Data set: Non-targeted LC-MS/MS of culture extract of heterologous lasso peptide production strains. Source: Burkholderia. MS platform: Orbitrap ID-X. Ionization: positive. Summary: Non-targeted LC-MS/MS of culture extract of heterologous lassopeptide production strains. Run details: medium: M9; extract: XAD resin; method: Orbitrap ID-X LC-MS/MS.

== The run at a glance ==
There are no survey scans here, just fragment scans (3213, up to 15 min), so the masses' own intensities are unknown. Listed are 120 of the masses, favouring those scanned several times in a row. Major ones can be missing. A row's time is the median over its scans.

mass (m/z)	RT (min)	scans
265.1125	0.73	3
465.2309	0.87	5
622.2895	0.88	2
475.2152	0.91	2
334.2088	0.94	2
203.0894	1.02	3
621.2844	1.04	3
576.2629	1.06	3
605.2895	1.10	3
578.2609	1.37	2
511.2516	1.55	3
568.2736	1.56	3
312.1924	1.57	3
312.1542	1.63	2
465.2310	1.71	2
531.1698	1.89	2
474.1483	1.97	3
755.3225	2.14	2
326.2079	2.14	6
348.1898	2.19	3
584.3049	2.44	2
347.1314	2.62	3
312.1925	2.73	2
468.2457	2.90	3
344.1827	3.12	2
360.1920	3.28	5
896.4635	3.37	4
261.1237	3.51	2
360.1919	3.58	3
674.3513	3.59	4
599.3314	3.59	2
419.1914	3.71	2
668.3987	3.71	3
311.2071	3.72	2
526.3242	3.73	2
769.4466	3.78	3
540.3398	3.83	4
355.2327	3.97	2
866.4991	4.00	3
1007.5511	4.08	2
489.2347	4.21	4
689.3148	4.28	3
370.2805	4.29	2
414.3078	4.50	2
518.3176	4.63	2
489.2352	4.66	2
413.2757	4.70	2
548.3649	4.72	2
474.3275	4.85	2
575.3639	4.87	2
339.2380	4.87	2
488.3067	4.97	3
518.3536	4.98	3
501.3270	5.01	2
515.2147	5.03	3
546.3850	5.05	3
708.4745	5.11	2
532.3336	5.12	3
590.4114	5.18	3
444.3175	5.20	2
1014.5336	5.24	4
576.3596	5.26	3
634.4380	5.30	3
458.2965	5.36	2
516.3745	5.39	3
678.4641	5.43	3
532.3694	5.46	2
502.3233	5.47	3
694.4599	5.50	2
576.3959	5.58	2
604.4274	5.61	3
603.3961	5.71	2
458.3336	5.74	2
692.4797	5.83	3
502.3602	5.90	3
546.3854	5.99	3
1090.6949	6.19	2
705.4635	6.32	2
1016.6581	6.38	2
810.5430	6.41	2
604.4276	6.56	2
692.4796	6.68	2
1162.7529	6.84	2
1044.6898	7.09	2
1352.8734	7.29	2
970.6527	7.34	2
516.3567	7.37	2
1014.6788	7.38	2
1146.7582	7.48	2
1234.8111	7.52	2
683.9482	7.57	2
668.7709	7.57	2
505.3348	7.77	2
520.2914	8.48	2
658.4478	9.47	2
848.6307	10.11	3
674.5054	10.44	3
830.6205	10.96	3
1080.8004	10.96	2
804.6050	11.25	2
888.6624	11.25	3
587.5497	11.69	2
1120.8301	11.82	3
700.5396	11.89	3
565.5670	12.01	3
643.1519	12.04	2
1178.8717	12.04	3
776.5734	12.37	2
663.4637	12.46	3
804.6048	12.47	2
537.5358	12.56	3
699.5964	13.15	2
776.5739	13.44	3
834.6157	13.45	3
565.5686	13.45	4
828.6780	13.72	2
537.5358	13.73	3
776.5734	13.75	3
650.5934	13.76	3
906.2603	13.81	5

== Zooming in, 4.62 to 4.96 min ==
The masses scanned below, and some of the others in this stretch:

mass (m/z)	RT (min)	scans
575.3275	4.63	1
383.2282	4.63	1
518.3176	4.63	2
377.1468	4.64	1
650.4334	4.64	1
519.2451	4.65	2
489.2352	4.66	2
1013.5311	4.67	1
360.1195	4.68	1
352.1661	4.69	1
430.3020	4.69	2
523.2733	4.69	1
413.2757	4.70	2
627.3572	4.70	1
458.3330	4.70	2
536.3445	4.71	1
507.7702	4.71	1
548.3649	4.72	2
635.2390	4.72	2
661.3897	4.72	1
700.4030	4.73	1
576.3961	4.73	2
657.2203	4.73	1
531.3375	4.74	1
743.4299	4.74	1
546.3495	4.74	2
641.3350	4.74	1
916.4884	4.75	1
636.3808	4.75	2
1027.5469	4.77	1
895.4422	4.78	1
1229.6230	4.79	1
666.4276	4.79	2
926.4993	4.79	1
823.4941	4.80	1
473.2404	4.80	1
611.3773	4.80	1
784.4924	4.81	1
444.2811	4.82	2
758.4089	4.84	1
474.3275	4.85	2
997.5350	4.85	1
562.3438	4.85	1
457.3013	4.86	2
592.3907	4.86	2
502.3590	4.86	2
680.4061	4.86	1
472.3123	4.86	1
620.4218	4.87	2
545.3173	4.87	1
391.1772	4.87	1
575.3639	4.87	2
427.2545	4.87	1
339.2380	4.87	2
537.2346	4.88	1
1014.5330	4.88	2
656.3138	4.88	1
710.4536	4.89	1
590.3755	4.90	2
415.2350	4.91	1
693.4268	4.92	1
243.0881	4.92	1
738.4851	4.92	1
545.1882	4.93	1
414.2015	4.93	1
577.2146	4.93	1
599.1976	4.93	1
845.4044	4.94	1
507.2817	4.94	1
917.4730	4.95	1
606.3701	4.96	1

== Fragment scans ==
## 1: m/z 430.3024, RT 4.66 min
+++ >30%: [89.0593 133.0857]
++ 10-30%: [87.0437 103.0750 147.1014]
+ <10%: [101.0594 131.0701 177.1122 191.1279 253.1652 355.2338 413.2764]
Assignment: Likely formula C19H40O9 ([M+NH4]+, ion C19H44NO9+). Estimated probability 0.98. Likely class: Organooxygen compounds.
Annotated peaks: 87.0437 C4H7O2+ | 89.0593 C4H9O2+ | 101.0594 C5H9O2+ | 103.0750 C5H11O2+ | 147.1014 C7H15O3+ | 191.1279 C9H19O4+

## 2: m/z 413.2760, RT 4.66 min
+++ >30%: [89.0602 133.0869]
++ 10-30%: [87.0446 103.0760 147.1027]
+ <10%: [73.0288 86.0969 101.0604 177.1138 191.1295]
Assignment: Elutes with scan 1, and the two masses fit one molecule, C19H40O9, as [M+NH4]+ there and [M+H]+ here. The ion is then C19H41O9+.
Annotated peaks: 87.0446 C4H7O2+ | 89.0602 C4H9O2+ | 101.0604 C5H9O2+ | 103.0760 C5H11O2+

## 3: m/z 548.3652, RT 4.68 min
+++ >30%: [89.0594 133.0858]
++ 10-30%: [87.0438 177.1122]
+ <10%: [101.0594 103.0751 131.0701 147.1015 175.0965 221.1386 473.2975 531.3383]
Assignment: Likely formula C24H50O12 ([M+NH4]+, ion C24H54NO12+). Estimated probability 0.93. Likely class: Organooxygen compounds.
Annotated peaks: 87.0438 C4H7O2+ | 89.0594 C4H9O2+ | 147.1015 C7H15O3+
Candidates for C24H50O12 [M+NH4]+, with the chance of each: CCOCCOCCOCCOCCOCCOCCOCCOCCOCCOCCOCCO (in silico) (0.13) | other (0.87)

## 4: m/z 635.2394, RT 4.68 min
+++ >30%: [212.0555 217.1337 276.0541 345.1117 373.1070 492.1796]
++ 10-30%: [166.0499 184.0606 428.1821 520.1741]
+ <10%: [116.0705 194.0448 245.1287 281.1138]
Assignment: Likely formula C29H38N4O10S ([M+H]+, ion C29H39N4O10S+). Estimated probability 0.96.
Annotated peaks: 116.0705 C5H10NO2+ | 166.0499 C8H8NO3+ | 184.0606 C8H10NO4+ | 194.0448 C9H8NO4+ | 212.0555 C9H10NO5+ | 217.1337 C13H17N2O+ | 245.1287 C14H17N2O2+ | 276.0541 C10H14NO6S+ | 281.1138 C13H17N2O5+ | 373.1070 C15H21N2O7S+ | 428.1821 C22H26N3O6+ | 492.1796 C23H30N3O7S+ (C6H9NO3 lost) | 520.1741 C24H30N3O8S+ (C5H9NO2 lost)

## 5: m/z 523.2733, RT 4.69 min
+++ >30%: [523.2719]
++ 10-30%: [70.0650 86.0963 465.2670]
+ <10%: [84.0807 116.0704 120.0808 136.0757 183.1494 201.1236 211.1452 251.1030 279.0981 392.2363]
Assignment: By mass alone: 136.0757 C8H10NO+, 120.0808 C8H10N+, 116.0704 C5H10NO2+, 86.0963 C5H12N+, 84.0807 C5H10N+, 70.0650 C4H8N+. Often a marker: 136.0757 (tyrosine immonium), 86.0963 (leucine or isoleucine immonium), 70.0650 (proline immonium); isomers are possible.

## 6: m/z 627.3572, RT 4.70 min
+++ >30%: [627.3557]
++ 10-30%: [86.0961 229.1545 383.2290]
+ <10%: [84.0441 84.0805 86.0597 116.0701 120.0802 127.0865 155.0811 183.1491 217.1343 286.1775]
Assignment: Best ion formula, uncertain: C28H48N7O9+. The selected precursor is its M+1 isotope peak. Estimated probability 0.56.

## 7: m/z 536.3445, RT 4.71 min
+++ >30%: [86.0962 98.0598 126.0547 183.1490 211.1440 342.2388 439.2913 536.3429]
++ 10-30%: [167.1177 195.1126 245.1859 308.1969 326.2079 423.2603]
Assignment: Likely formula C27H45N5O6 ([M+H]+, ion C27H46N5O6+). A better scan would help confirm this. Estimated probability 0.71.
Annotated peaks: 86.0962 C5H12N+ | 98.0598 C5H8NO+ | 126.0547 C6H8NO2+ | 167.1177 C9H15N2O+ | 183.1490 C10H19N2O+ | 195.1126 C10H15N2O2+ | 211.1440 C11H19N2O2+ | 245.1859 C12H25N2O3+ | 308.1969 C16H26N3O3+ | 326.2079 C16H28N3O4+ | 342.2388 C17H32N3O4+ (C10H14N2O2 lost) | 423.2603 C21H35N4O5+ (C6H11NO lost) | 439.2913 C22H39N4O5+ (C5H7NO lost) | 536.3429 C27H46N5O6+ precursor

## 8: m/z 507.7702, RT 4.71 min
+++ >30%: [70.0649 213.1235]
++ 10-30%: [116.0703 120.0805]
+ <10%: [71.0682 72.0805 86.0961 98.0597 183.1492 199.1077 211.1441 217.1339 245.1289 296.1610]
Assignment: By mass alone: 120.0805 C8H10N+, 116.0703 C5H10NO2+, 86.0961 C5H12N+, 72.0805 C4H10N+, 70.0649 C4H8N+. Often a marker: 120.0805 (phenylalanine immonium), 70.0649 (proline immonium); isomers are possible.

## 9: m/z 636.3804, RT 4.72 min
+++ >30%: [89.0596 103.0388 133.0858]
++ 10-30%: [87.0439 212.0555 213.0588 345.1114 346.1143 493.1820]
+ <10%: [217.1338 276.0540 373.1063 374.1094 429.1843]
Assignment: Composition C27H58NO15+; not identified further. Estimated probability 0.93. Likely class: Carboxylic acids and derivatives. A better scan would help confirm this.
Annotated peaks: 87.0439 C4H7O2+ | 89.0596 C4H9O2+ | 103.0388 C4H7O3+ | 212.0555 C9H10NO5+ | 346.1143 C14H20NO9+

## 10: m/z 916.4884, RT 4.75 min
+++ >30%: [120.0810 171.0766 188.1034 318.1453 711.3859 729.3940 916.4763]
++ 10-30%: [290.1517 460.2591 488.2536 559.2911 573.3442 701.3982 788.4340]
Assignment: By mass alone: 171.0766 C7H11N2O3+, 120.0810 C8H10N+. Often a marker: 120.0810 (phenylalanine immonium); isomers are possible.

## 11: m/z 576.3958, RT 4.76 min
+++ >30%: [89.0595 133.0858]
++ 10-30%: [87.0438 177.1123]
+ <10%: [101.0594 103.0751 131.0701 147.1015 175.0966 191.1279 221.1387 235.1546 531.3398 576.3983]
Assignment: Likely formula C26H54O12 ([M+NH4]+, ion C26H58NO12+). Estimated probability 0.96. Likely class: Organooxygen compounds.
Annotated peaks: 87.0438 C4H7O2+ | 89.0595 C4H9O2+ | 103.0751 C5H11O2+ | 147.1015 C7H15O3+ | 576.3983 C26H58NO12+ precursor
Candidates for C26H54O12 [M+NH4]+, with the chance of each: COCCOCCOCCOCCOCCOCCOCCOCCOCCOCCOCCOC(C)C (0.21) | CCCOCCOCCOCCOCCOCCOCCOCCOCCOCCOCCOCCOC (0.09) | CCCOCCOCCOCCOCC(COCCOCCOCCOC)OCCOCCOCCOC (0.04) | other (0.66)

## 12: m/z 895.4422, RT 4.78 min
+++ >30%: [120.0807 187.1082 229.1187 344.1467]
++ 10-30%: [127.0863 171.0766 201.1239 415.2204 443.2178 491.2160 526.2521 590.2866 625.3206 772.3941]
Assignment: By mass alone: 171.0766 C7H11N2O3+, 127.0863 C6H11N2O+, 120.0807 C8H10N+. Often a marker: 120.0807 (phenylalanine immonium); isomers are possible.

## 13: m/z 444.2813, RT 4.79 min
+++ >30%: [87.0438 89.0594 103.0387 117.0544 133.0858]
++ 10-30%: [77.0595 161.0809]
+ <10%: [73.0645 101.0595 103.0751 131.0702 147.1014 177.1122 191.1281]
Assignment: Likely formula C19H38O10 ([M+NH4]+, ion C19H42NO10+). Estimated probability 0.95.
Annotated peaks: 73.0645 C4H9O+ | 77.0595 C3H9O2+ | 87.0438 C4H7O2+ | 89.0594 C4H9O2+ | 101.0595 C5H9O2+ | 103.0387 C4H7O3+ | 103.0751 C5H11O2+ | 117.0544 C5H9O3+ | 131.0702 C6H11O3+ | 147.1014 C7H15O3+ | 161.0809 C7H13O4+

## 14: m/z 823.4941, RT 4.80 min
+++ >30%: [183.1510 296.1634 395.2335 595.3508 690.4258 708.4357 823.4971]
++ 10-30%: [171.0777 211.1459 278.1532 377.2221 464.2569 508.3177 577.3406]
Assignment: Not annotated.

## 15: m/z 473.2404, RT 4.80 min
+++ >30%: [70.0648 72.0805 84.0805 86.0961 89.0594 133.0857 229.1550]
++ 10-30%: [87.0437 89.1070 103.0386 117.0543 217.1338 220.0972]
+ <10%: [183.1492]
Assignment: Best ion formula, uncertain: C24H33N4O6+. Estimated probability 0.59.
Annotated peaks: 70.0648 C4H8N+ | 72.0805 C4H10N+ | 84.0805 C5H10N+ | 86.0961 C5H12N+ | 87.0437 C4H7O2+ | 89.1070 C4H13N2+ | 103.0386 C4H7O3+ | 117.0543 C5H9O3+ | 183.1492 C10H19N2O+ | 217.1338 C13H17N2O+ | 220.0972 C12H14NO3+ | 229.1550 C11H21N2O3+

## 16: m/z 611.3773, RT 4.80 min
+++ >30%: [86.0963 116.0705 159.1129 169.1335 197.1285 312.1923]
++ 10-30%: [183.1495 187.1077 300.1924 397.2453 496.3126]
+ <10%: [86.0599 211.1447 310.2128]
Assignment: Tentatively CC(C)CC(NC(=O)C(NC(=O)C1CCCN1C(=O)C(N)CO)C(C)C)C(=O)NC(C(=O)N1CCCC1C(=O)O)C(C)C or a related isomer (C29H50N6O8, [M+H]+). Estimated probability 0.51. Likely class: Polypeptides.
Annotated peaks: 86.0599 C4H8NO+ | 86.0963 C5H12N+ | 116.0705 C5H10NO2+ | 159.1129 C7H15N2O2+ | 169.1335 C9H17N2O+ | 183.1495 C10H19N2O+ | 187.1077 C8H15N2O3+ | 197.1285 C10H17N2O2+ | 211.1447 C11H19N2O2+ | 300.1924 C14H26N3O4+ | 310.2128 C16H28N3O3+ | 312.1923 C15H26N3O4+ | 397.2453 C19H33N4O5+ | 496.3126 C24H42N5O6+ (C5H9NO2 lost)

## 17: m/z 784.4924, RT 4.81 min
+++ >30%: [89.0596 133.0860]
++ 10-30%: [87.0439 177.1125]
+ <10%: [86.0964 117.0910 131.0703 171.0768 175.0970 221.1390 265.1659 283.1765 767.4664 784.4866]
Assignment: Likely HO-PEG17-OH, OCCOCCOCCOCCOCCOCCOCCOCCOCCOCCOCCOCCOCCOCCOCCOCCOCCO (C34H70O18, [M+NH4]+). Estimated probability 0.86. Likely class: Organooxygen compounds.
Annotated peaks: 87.0439 C4H7O2+ | 89.0596 C4H9O2+ | 131.0703 C6H11O3+ | 175.0970 C8H15O4+ | 221.1390 C10H21O5+ | 784.4866 C34H74NO18+ precursor
Candidates for C34H70O18 [M+NH4]+, with the chance of each: HO-PEG17-OH, OCCOCCOCCOCCOCCOCCOCCOCCOCCOCCOCCOCCOCCOCCOCCOCCOCCO (0.86) | other (0.14)

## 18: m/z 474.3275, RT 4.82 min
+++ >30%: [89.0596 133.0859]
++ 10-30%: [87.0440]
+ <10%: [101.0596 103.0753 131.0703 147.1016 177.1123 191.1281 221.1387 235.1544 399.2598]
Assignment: Likely formula C21H44O10 ([M+NH4]+, ion C21H48NO10+). Estimated probability 0.98. Likely class: Organooxygen compounds.
Annotated peaks: 87.0440 C4H7O2+ | 89.0596 C4H9O2+ | 103.0753 C5H11O2+ | 147.1016 C7H15O3+ | 191.1281 C9H19O4+
Candidates for C21H44O10 [M+NH4]+, with the chance of each: CCOCCOCCOCCOCCOCCOCCOCCOCCOCCOC (0.12) | other (0.88)

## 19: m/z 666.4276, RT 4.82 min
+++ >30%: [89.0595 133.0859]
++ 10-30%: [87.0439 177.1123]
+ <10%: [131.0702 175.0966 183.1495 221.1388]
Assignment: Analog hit: HO-PEG13-OH | OCCOCCOCCOCCOCCOCCOCCOCCOCCOCCOCCOCCOCCO | [M+NH4]+ | delta +58.0419 | +C3H6O. 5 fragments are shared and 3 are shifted. That gives C29H60O15 ([M+NH4]+). Treat the relationship as a lead only.
Annotated peaks: 87.0439 C4H7O2+ | 89.0595 C4H9O2+ | 221.1388 C10H21O5+

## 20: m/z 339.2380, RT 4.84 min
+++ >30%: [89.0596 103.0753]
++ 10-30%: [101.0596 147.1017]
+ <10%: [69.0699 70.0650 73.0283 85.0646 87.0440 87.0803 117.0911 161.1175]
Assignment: Likely formula C16H34O7 ([M+H]+, ion C16H35O7+). Estimated probability 0.94.
Annotated peaks: 87.0440 C4H7O2+ | 89.0596 C4H9O2+ | 101.0596 C5H9O2+ | 103.0753 C5H11O2+ | 117.0911 C6H13O2+ | 147.1017 C7H15O3+ (C9H20O4 lost)

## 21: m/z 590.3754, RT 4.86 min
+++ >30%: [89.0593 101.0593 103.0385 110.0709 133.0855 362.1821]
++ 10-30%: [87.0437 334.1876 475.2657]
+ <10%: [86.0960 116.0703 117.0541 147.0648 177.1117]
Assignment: Likely formula C26H52O13 ([M+NH4]+, ion C26H56NO13+). Estimated probability 0.94. Likely class: Carboxylic acids and derivatives.
Annotated peaks: 87.0437 C4H7O2+ | 89.0593 C4H9O2+ | 101.0593 C5H9O2+ | 103.0385 C4H7O3+ | 117.0541 C5H9O3+ | 147.0648 C6H11O4+
Candidates for C26H52O13 [M+NH4]+, with the chance of each: COC(=O)COCCOCCOCCOCCOCCOCCOCCOCCOCCOCCOC(C)C (0.07) | CC(C)(C)OC(=O)COCCOCCOCCOCCOCCOCCOCCOCCOCCOCCO (0.05) | other (0.88)

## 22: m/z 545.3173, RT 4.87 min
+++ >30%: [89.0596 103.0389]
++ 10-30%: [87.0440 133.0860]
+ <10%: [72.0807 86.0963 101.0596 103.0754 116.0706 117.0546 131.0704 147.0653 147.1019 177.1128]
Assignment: Composition C24H49O13+; not identified further. Another ion of the same compound would help confirm this. Estimated probability 0.97.
Annotated peaks: 87.0440 C4H7O2+ | 89.0596 C4H9O2+ | 103.0389 C4H7O3+ | 117.0546 C5H9O3+ | 147.0653 C6H11O4+

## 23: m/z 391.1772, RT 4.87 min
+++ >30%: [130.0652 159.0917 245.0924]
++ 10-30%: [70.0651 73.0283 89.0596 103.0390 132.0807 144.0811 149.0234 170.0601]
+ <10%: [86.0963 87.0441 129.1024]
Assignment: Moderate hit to H-trp-trp-oh, NC(Cc1c[nH]c2ccccc12)C(=O)NC(Cc1c[nH]c2ccccc12)C(=O)O; C22H22N4O3 as [M+H]+. The formula is firmer than the structure. Class: Carboxylic acids and derivatives.
Annotated peaks: 70.0651 C4H8N+ | 86.0963 C5H12N+ | 130.0652 C9H8N+ | 132.0807 C9H10N+ | 144.0811 C10H10N+ | 149.0234 C8H5O3+ | 159.0917 C10H11N2+ | 170.0601 C11H8NO+ | 245.0924 C13H13N2O3+ (C9H10N2 lost)

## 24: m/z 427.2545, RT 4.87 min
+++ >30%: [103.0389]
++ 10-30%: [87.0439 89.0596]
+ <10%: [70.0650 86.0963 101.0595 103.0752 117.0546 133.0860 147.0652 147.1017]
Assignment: Comes out with scan 13, and the two masses fit one molecule, C19H38O10, as [M+NH4]+ there and [M+H]+ here. That would make the ion C19H39O10+.
Annotated peaks: 87.0439 C4H7O2+ | 89.0596 C4H9O2+ | 101.0595 C5H9O2+ | 103.0389 C4H7O3+ | 117.0546 C5H9O3+

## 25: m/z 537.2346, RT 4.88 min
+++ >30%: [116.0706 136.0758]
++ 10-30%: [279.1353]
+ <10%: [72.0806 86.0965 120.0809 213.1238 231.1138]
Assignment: By mass alone: 136.0758 C8H10NO+, 116.0706 C5H10NO2+. Often a marker: 136.0758 (tyrosine immonium); isomers are possible.

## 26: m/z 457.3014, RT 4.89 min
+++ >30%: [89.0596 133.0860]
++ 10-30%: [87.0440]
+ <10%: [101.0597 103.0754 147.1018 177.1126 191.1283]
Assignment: Elutes with scan 18, and the two masses fit one molecule, C21H44O10, as [M+NH4]+ there and [M+H]+ here. The ion is then C21H45O10+.
Annotated peaks: 87.0440 C4H7O2+ | 89.0596 C4H9O2+ | 101.0597 C5H9O2+ | 103.0754 C5H11O2+ | 147.1018 C7H15O3+

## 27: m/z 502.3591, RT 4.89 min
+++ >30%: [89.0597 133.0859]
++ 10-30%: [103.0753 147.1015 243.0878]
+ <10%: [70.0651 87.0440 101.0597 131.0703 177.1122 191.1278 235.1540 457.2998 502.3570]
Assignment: Likely formula C23H48O10 ([M+NH4]+, ion C23H52NO10+). Estimated probability 0.94. Likely class: Organooxygen compounds.
Annotated peaks: 87.0440 C4H7O2+ | 89.0597 C4H9O2+ | 101.0597 C5H9O2+ | 103.0753 C5H11O2+ | 147.1015 C7H15O3+ | 191.1278 C9H19O4+ | 457.2998 C21H45O10+ (C2H7N lost) | 502.3570 C23H52NO10+ precursor

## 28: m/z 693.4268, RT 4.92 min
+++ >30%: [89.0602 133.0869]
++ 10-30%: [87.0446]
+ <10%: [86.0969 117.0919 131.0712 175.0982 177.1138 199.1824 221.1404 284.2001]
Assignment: By mass alone: 89.0602 C4H9O2+, 87.0446 C4H7O2+, 86.0969 C5H12N+. Often a marker: 89.0602 (polyethylene glycol unit); isomers are possible.

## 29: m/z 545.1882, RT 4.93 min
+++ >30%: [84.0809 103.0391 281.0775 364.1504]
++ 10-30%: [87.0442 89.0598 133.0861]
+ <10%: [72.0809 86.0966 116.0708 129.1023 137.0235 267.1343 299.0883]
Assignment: By mass alone: 116.0708 C5H10NO2+, 103.0391 C4H7O3+, 89.0598 C4H9O2+, 87.0442 C4H7O2+, 86.0966 C5H12N+, 84.0809 C5H10N+, 72.0809 C4H10N+. Often a marker: 89.0598 (polyethylene glycol unit), 84.0809 (lysine or pipecolate immonium); isomers are possible. Tentative formulas, best first: C25H29N4O10+ 0.09.

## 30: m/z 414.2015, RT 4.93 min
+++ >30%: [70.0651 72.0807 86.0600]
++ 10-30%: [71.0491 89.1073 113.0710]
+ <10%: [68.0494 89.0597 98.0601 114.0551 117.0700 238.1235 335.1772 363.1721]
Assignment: By mass alone: 117.0700 C9H9+, 114.0551 C5H8NO2+, 113.0710 C5H9N2O+, 98.0601 C5H8NO+, 89.1073 C4H13N2+, 89.0597 C4H9O2+, 86.0600 C4H8NO+, 72.0807 C4H10N+, 71.0491 C4H7O+, 70.0651 C4H8N+, 68.0494 C4H6N+. Often a marker: 70.0651 (proline immonium); isomers are possible.

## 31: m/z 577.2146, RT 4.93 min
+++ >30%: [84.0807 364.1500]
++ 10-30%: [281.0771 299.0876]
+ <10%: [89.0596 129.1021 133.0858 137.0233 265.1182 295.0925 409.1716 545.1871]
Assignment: By mass alone: 89.0596 C4H9O2+, 84.0807 C5H10N+. Often a marker: 84.0807 (lysine or pipecolate immonium); isomers are possible.

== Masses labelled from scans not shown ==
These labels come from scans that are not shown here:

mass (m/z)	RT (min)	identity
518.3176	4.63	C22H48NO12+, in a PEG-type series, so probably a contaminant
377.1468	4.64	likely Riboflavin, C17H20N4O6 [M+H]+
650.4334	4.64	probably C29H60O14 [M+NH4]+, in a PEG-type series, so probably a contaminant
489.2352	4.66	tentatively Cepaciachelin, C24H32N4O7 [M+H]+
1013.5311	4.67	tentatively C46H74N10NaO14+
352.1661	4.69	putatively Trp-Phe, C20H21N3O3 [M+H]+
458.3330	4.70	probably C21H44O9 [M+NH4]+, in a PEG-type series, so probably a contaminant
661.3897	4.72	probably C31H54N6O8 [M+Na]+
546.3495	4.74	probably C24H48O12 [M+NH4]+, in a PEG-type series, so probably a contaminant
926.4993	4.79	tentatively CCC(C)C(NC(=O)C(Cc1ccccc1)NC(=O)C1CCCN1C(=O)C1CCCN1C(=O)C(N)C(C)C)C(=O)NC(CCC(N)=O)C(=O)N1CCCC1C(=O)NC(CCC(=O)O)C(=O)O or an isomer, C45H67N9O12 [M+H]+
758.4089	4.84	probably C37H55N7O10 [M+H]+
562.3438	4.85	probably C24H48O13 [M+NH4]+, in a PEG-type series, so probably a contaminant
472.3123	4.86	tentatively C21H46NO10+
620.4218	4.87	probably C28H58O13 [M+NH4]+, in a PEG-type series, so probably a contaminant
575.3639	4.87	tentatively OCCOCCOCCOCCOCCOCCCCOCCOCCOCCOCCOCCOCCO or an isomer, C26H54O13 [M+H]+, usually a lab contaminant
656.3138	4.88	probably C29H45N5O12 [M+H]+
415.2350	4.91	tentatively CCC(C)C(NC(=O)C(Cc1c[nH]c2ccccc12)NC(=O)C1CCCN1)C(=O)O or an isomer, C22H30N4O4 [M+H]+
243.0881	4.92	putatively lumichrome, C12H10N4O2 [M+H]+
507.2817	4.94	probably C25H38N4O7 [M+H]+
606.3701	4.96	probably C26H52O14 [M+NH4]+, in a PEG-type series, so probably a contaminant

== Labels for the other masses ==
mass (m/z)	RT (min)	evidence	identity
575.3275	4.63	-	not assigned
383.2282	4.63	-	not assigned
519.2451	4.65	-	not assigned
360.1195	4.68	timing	probably [M+H-NH3]+ of the molecule that gives 377.1468 (likely Riboflavin)
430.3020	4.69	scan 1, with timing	probably [M+NH4]+ of the molecule that gives 413.2757 (C19H40O9), in a PEG-type series, so probably a contaminant
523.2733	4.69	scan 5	not assigned
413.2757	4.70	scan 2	probably C19H40O9 [M+H]+, in a PEG-type series, so probably a contaminant
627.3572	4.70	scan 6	perhaps an isotope peak of C28H48N7O9+
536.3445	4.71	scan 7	probably C27H45N5O6 [M+H]+
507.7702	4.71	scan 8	not assigned
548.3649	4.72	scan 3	probably C24H50O12 [M+NH4]+, in a PEG-type series, so probably a contaminant
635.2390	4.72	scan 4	probably C29H38N4O10S [M+H]+
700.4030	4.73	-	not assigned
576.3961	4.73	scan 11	probably C26H54O12 [M+NH4]+, in a PEG-type series, so probably a contaminant
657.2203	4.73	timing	probably [M+Na]+ of the molecule that gives 635.2390 (C29H38N4O10S)
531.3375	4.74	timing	probably [M+H]+ of the molecule that gives 548.3649 (C24H50O12), in a PEG-type series, so probably a contaminant
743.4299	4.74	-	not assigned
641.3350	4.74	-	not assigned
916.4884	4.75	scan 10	not assigned
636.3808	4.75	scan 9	probably C27H58NO15+
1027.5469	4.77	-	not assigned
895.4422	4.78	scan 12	not assigned
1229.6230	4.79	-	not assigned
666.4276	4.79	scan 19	probably C29H60O15 [M+NH4]+
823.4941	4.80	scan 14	not assigned
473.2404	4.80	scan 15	tentatively C24H33N4O6+
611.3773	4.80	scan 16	tentatively CC(C)CC(NC(=O)C(NC(=O)C1CCCN1C(=O)C(N)CO)C(C)C)C(=O)NC(C(=O)N1CCCC1C(=O)O)C(C)C or an isomer, C29H50N6O8 [M+H]+
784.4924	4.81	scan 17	likely HO-PEG17-OH, C34H70O18 [M+NH4]+, usually a lab contaminant
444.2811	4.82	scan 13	probably C19H38O10 [M+NH4]+, in a PEG-type series, so probably a contaminant
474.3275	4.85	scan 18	probably C21H44O10 [M+NH4]+, in a PEG-type series, so probably a contaminant
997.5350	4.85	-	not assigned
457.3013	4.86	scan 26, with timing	probably [M+H]+ of the molecule that gives 474.3275 (C21H44O10), in a PEG-type series, so probably a contaminant
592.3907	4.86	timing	probably [M+NH4]+ of the molecule that gives 575.3639 (tentatively OCCOCCOCCOCCOCCOCCCCOCCOCCOCCOCCOCCOCCO or an isomer), usually a lab contaminant
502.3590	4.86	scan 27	probably C23H48O10 [M+NH4]+, in a PEG-type series, so probably a contaminant
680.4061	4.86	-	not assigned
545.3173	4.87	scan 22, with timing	probably [M+H]+ of the molecule that gives 562.3438 (C24H48O13), in a PEG-type series, so probably a contaminant
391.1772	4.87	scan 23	tentatively H-trp-trp-oh or an isomer, C22H22N4O3 [M+H]+
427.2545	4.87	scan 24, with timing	probably [M+H]+ of the molecule that gives 444.2811 (C19H38O10), in a PEG-type series, so probably a contaminant
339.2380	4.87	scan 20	probably C16H34O7 [M+H]+, in a PEG-type series, so probably a contaminant
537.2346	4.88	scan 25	not assigned
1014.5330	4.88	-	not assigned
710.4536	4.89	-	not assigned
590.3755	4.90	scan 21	probably C26H52O13 [M+NH4]+, in a PEG-type series, so probably a contaminant
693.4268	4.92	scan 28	not assigned
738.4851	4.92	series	probably an ethoxylated polymer, in a series with steps of C2H4O
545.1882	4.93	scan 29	not assigned
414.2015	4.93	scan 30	not assigned
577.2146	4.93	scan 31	not assigned
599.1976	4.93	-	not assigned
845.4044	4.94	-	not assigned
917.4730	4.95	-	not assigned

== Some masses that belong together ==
- At 4.64 min, 2 masses probably come from one molecule, likely Riboflavin (C17H20N4O6): 377.1468 [M+H]+ and 360.1195 [M+H-NH3]+.
- At 4.70 min, 2 masses probably come from one molecule, C19H40O9, in a PEG-type series, so probably a contaminant: 413.2757 [M+H]+ and 430.3020 [M+NH4]+.
- At 4.72 min, 2 masses probably come from one molecule, C24H50O12, in a PEG-type series, so probably a contaminant: 548.3649 [M+NH4]+ and 531.3375 [M+H]+.
- At 4.72 min, 2 masses probably come from one molecule, C29H38N4O10S: 635.2390 [M+H]+ and 657.2203 [M+Na]+.
- At 4.82 min, 2 masses probably come from one molecule, C19H38O10, in a PEG-type series, so probably a contaminant: 444.2811 [M+NH4]+ and 427.2545 [M+H]+.
- At 4.85 min, 2 masses probably come from one molecule, C21H44O10, in a PEG-type series, so probably a contaminant: 474.3275 [M+NH4]+ and 457.3013 [M+H]+.
- At 4.85 min, 2 masses probably come from one molecule, C24H48O13, in a PEG-type series, so probably a contaminant: 562.3438 [M+NH4]+ and 545.3173 [M+H]+.
- At 4.87 min, 2 masses probably come from one molecule, tentatively OCCOCCOCCOCCOCCOCCCCOCCOCCOCCOCCOCCOCCO or an isomer (C26H54O13), usually a lab contaminant: 575.3639 [M+H]+ and 592.3907 [M+NH4]+.